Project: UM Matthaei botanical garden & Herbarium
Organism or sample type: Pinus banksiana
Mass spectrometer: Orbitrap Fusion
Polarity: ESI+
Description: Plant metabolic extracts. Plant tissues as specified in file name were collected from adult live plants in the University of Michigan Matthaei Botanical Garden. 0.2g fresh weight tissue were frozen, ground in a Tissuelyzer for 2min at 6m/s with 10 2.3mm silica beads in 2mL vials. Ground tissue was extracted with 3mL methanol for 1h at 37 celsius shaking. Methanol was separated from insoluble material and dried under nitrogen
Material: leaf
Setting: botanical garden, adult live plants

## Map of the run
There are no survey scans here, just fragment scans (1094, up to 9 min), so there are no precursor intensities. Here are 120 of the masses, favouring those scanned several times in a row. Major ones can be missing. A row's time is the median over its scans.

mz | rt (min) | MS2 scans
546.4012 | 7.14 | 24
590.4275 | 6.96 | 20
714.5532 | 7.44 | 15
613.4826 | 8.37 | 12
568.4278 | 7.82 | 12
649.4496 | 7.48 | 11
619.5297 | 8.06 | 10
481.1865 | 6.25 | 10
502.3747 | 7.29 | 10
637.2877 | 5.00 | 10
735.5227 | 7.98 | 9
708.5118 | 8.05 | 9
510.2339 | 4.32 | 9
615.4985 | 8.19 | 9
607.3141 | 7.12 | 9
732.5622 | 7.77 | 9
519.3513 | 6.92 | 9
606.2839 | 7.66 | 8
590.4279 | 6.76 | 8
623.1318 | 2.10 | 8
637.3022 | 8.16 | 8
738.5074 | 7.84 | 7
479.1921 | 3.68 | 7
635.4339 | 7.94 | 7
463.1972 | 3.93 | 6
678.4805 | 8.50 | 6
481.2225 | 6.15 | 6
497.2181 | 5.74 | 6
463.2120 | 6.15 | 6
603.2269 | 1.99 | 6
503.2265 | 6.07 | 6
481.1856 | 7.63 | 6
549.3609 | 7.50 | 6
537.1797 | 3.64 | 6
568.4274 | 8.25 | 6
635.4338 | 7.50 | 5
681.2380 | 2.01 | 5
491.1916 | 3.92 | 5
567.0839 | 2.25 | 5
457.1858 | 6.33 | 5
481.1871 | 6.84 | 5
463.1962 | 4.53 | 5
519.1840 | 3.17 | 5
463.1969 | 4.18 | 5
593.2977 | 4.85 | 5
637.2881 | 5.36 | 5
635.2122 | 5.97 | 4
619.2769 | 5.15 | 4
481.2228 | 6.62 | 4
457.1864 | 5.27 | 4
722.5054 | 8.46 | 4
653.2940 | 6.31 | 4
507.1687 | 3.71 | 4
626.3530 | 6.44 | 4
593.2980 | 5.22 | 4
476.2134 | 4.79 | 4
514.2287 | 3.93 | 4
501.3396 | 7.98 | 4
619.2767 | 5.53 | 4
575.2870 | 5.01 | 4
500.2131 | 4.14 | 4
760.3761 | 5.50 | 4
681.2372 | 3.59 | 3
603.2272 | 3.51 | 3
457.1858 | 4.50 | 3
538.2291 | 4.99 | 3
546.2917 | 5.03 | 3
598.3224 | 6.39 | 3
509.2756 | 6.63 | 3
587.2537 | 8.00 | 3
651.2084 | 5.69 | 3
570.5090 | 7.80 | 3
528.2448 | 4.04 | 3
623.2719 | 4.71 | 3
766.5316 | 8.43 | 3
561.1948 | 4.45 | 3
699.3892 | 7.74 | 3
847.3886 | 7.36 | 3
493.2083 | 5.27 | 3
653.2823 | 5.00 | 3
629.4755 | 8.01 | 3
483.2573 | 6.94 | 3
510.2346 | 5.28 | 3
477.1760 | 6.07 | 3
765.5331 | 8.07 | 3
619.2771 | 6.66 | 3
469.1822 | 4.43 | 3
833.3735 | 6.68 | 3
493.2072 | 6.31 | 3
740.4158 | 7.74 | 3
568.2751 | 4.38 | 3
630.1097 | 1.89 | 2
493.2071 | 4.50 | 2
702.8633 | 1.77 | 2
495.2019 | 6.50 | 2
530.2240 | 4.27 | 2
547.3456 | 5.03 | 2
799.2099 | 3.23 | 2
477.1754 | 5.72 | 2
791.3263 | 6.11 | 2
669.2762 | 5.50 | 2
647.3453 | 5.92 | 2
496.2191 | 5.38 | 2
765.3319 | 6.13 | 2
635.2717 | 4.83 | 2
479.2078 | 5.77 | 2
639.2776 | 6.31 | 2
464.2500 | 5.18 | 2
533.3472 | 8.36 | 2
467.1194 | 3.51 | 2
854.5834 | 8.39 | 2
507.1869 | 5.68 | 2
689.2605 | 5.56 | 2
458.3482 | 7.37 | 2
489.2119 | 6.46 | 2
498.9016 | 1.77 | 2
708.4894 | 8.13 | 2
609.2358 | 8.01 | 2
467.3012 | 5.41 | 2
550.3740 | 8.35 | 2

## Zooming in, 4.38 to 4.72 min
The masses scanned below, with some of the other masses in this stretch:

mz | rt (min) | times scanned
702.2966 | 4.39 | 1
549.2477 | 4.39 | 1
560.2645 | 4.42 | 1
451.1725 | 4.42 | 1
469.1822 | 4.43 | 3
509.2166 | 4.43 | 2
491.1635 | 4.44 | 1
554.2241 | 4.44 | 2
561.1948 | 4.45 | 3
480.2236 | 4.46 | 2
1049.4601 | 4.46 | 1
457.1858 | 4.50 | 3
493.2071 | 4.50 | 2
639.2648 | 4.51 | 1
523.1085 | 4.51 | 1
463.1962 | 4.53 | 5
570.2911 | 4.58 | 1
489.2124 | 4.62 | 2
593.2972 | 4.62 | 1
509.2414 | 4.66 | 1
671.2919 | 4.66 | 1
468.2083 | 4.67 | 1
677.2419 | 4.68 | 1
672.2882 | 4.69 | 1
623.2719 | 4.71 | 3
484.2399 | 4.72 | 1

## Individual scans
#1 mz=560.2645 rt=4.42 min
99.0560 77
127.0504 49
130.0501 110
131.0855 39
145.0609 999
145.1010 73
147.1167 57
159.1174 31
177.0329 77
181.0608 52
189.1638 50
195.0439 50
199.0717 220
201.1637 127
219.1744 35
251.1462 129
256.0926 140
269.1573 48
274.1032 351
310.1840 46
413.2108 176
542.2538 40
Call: Tentative composition C24H43NNaO12+. This ion alone may not settle the call.

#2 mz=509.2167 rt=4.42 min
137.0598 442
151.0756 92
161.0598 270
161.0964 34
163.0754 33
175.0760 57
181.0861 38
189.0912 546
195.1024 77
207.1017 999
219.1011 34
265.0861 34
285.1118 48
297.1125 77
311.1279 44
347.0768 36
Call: Fragment formulas: 207.1017 C12H15O3+, 189.0912 C12H13O2+, 161.0598 C10H9O2+, 137.0598 C8H9O2+. Composition C29H33O8+; not identified further.

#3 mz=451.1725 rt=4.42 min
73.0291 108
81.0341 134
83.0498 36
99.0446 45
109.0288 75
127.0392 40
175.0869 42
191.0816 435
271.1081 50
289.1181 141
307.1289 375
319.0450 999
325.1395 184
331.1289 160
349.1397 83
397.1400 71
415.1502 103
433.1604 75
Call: Precursor loses 2 H2O to 415.1502. Fragments: 319.0450 C15H11O8+, 191.0816 C10H11N2O2+. Tentative composition C21H27N2O9+.

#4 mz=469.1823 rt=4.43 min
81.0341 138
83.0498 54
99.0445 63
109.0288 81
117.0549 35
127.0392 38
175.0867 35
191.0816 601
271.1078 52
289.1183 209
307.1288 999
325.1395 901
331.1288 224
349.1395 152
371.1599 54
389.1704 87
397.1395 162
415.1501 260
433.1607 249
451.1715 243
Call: Precursor loses H2O to 451.1715, 2 H2O to 433.1607, 3 H2O to 415.1501, C6H10O5 to 307.1288. Fragments: 325.1395 C15H21N2O6+, 307.1288 C15H19N2O5+, 191.0816 C10H11N2O2+. Tentative composition C21H29N2O10+.

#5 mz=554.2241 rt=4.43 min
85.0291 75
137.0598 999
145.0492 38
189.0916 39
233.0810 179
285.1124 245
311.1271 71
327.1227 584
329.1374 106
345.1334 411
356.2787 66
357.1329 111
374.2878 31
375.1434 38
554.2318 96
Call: Assigned product ions: 327.1227 C19H19O5+, 137.0598 C8H9O2+. Ion C26H36NO12+, likely [M+NH4]+ of C26H32O12; structure open. Likely class: 2-arylbenzofuran flavonoids.

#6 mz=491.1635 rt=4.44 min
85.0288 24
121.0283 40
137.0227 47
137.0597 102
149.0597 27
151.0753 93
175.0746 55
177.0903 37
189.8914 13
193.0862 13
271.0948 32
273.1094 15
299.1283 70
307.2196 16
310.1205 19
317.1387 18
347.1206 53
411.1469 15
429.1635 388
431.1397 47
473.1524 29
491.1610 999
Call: Tentative composition C21H28N2NaO10+. This ion alone may not settle the call.

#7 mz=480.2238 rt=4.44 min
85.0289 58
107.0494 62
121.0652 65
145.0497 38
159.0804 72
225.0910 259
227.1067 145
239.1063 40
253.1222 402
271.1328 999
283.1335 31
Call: Fragment formulas: 271.1328 C17H19O3+, 253.1222 C17H17O2+, 225.0910 C15H13O2+. Ion C24H34NO9+, likely [M+NH4]+ of C24H30O9; structure open.
Ranked candidates for C24H30O9 [M+NH4]+:
- OCCCc1ccc2c(c1)C(CO)C(c1ccc(OC3OC(CO)C(O)C(O)C3O)cc1)O2: 0.09
- OCCCc1ccc2c(c1)C(COC1OC(CO)C(O)C(O)C1O)C(c1ccc(O)cc1)O2 (in silico): 0.05
- not listed: 0.86

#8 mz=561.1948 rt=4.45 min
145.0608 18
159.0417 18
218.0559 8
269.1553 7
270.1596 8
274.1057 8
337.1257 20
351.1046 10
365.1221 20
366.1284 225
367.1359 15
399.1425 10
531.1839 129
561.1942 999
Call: Peaks explained: 531.1839 C25H32NaO11+, 367.1359 C16H24NaO8+, 351.1046 C15H20NaO8+, 337.1257 C15H22NaO7+, 159.0417 C8H8NaO2+. Ion C26H34NaO12+, likely [M+Na]+ of C26H34O12; structure open.
Ranked candidates for C26H34O12 [M+Na]+:
- COc1cc(C(=O)C(CO)Oc2ccc(CCCOC3OC(CO)C(O)C(O)C3O)cc2OC)ccc1O (in silico): 0.14
- not listed: 0.86

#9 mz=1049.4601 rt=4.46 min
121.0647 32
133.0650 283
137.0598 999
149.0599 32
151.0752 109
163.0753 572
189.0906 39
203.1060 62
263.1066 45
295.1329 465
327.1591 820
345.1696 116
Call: Fragments: 327.1591 C20H23O4+, 163.0753 C10H11O2+, 137.0598 C8H9O2+. Tentative composition C52H73O22+.

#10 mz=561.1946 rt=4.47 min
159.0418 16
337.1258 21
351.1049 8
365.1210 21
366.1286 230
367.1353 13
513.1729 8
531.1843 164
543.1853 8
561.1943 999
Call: Peaks explained: 531.1843 C25H32NaO11+, 365.1210 C16H22NaO8+, 337.1258 C15H22NaO7+, 159.0418 C8H8NaO2+. Ion C26H34NaO12+, likely [M+Na]+ of C26H34O12; structure open.
Ranked candidates for C26H34O12 [M+Na]+:
- COc1cc(C(=O)C(CO)Oc2ccc(CCCOC3OC(CO)C(O)C(O)C3O)cc2OC)ccc1O (in silico): 0.14
- not listed: 0.86

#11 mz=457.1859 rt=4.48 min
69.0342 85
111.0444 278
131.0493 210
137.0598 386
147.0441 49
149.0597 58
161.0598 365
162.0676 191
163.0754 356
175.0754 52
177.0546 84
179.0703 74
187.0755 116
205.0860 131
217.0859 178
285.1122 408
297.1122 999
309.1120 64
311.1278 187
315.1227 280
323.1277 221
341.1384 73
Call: Fragment formulas: 297.1122 C18H17O4+, 285.1122 C17H17O4+. Composition C25H29O8+; not identified further.

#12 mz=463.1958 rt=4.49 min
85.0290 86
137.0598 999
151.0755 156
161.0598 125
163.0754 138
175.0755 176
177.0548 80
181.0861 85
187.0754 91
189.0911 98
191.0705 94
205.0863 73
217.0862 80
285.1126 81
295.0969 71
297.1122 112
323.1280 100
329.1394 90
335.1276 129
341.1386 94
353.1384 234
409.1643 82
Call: Tentative composition C24H31O9+.

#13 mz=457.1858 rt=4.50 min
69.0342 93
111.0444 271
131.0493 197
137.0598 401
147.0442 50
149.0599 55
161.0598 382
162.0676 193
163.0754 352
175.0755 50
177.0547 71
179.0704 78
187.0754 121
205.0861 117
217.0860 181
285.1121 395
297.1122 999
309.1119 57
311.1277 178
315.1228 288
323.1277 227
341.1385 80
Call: Peaks explained: 297.1122 C18H17O4+, 285.1121 C17H17O4+, 137.0598 C8H9O2+. Composition C25H29O8+; not identified further.

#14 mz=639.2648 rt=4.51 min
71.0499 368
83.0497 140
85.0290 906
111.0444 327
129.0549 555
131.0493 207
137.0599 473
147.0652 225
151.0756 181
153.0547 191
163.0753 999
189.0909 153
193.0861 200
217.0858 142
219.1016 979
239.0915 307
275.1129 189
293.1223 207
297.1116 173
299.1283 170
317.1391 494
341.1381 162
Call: Fragment formulas: 219.1016 C13H15O3+, 163.0753 C10H11O2+, 129.0549 C6H9O3+, 85.0290 C4H5O2+. Ion C31H43O14+, likely [M+H]+ of C31H42O14; structure open.

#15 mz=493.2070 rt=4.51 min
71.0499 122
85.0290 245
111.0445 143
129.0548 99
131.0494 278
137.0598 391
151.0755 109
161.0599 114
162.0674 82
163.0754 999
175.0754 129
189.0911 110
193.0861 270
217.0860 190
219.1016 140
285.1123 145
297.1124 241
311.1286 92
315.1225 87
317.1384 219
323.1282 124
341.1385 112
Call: Assigned ions: 163.0754 C10H11O2+, 137.0598 C8H9O2+. Ion C25H33O10+, likely [M+H]+ of C25H32O10; structure open.

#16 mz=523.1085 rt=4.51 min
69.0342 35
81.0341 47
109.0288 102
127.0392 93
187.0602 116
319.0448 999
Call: Fragment formulas: 319.0448 C15H11O8+, 187.0602 C8H11O5+. Tentatively Myricetin 3-(6-acetylgalactoside), CC(=O)OCC1OC(Oc2c(-c3cc(O)c(O)c(O)c3)oc3cc(O)cc(O)c3c2=O)C(O)C(O)C1O or a related isomer (C23H22O14, [M+H]+). Likely class: Flavonoids.

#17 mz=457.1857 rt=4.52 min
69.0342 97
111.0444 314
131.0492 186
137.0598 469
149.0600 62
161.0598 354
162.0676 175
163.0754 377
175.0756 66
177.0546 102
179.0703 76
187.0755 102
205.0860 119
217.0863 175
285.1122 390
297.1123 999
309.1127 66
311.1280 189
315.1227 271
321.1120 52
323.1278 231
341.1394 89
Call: Elutes with scan 15, and together they fit one molecule, C25H32O10, as [M+H]+ there and [M+H-2H2O]+ here. That would make the ion C25H29O8+.

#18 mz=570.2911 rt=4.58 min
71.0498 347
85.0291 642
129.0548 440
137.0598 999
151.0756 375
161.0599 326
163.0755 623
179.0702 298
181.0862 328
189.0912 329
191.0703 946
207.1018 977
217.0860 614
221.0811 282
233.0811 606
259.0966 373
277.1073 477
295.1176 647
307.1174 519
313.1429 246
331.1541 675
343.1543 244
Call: Fragments: 331.1541 C19H23O5+, 295.1176 C15H19O6+, 207.1018 C12H15O3+, 191.0703 C11H11O3+, 137.0598 C8H9O2+, 85.0291 C4H5O2+. Ion C28H44NO11+, likely [M+NH4]+ of C28H40O11; structure open.

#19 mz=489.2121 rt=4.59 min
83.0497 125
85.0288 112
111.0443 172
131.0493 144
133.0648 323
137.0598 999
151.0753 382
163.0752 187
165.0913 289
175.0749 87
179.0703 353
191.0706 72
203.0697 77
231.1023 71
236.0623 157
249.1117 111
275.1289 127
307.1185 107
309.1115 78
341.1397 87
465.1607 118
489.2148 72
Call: Assigned ions: 179.0703 C10H11O3+, 151.0753 C9H11O2+, 137.0598 C8H9O2+. Tentative composition C26H33O9+.

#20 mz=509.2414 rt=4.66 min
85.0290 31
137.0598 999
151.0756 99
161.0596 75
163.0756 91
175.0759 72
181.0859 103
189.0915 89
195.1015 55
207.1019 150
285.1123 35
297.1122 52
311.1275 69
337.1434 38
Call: Fragments: 207.1019 C12H15O3+, 181.0859 C10H13O3+, 151.0756 C9H11O2+, 137.0598 C8H9O2+. Tentative composition C27H33N4O6+.

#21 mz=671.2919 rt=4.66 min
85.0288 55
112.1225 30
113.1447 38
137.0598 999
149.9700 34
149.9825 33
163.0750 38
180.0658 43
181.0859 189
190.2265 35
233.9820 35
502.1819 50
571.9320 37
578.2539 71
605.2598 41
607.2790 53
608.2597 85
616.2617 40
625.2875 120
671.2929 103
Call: Precursor loses CH2O2 to 625.2875. Fragments: 625.2875 C31H45O13+, 605.2598 C31H41O12+, 181.0859 C10H13O3+, 137.0598 C8H9O2+, 85.0288 C4H5O2+. Tentative composition C32H47O15+.
Ranked candidates for C32H46O15 [M+H]+:
- COc1cc(CC(COC2OC(C)C(O)C(O)C2O)C(COC2OC(CO)C(O)C(O)C2O)Cc2ccc(O)c(OC)c2)ccc1O: 0.17
- not listed: 0.83

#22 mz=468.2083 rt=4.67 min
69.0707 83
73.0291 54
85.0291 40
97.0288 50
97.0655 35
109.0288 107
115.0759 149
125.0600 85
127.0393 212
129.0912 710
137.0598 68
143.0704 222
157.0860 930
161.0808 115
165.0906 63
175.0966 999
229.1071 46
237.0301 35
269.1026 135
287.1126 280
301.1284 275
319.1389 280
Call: Peaks explained: 175.0966 C8H15O4+, 157.0860 C8H13O3+, 129.0912 C7H13O2+. Tentative composition C19H34NO12+.

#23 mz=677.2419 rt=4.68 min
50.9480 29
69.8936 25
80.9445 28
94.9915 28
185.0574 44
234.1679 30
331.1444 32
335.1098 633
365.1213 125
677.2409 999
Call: Fragment formulas: 365.1213 C16H22NaO8+, 335.1098 C15H20NaO7+, 185.0574 C10H10NaO2+. Composition C31H42NaO15+; not identified further.

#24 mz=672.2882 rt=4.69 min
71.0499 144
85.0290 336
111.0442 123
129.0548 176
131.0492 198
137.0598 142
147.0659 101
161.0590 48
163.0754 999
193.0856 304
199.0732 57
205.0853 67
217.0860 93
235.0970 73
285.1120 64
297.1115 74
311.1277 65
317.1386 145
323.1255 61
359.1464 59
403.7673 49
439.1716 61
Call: Peaks explained: 163.0754 C10H11O2+, 85.0290 C4H5O2+. Ion C31H46NO15+, likely [M+NH4]+ of C31H42O15; structure open.

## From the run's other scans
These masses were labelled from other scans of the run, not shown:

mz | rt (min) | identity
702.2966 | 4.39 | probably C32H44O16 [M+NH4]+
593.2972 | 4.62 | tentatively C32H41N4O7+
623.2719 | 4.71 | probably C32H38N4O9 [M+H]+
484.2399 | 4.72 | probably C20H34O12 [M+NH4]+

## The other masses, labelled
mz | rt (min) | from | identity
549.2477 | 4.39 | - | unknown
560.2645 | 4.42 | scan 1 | tentatively C24H43NNaO12+
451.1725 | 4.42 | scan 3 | tentatively C21H27N2O9+
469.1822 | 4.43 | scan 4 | tentatively C21H29N2O10+
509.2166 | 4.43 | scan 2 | C29H33O8+
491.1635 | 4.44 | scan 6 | tentatively C21H28N2NaO10+
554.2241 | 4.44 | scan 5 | probably C26H32O12 [M+NH4]+
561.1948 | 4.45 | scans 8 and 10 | probably C26H34O12 [M+Na]+
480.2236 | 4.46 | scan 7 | probably C24H30O9 [M+NH4]+
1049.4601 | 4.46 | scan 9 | tentatively C52H73O22+
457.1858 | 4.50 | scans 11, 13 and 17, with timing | probably [M+H-2H2O]+ of the molecule that gives 493.2071 (C25H32O10)
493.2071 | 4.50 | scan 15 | probably C25H32O10 [M+H]+
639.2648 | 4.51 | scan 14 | probably C31H42O14 [M+H]+
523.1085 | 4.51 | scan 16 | tentatively Myricetin 3-(6-acetylgalactoside) or an isomer, C23H22O14 [M+H]+
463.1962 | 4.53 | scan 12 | tentatively C24H31O9+
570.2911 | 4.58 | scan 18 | probably C28H40O11 [M+NH4]+
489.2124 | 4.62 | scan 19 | tentatively C26H33O9+
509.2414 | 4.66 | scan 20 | tentatively C27H33N4O6+
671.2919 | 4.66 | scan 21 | tentatively C32H47O15+
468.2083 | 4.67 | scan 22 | tentatively C19H34NO12+
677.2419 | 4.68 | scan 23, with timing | probably [M+Na]+ of the molecule that gives 672.2882 (C31H42O15)
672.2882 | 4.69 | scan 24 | probably C31H42O15 [M+NH4]+

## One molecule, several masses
- At 4.50 min, 2 masses probably come from one molecule, C25H32O10: 493.2071 [M+H]+ and 457.1858 [M+H-2H2O]+.
- At 4.69 min, 2 masses probably come from one molecule, C31H42O15: 672.2882 [M+NH4]+ and 677.2419 [M+Na]+.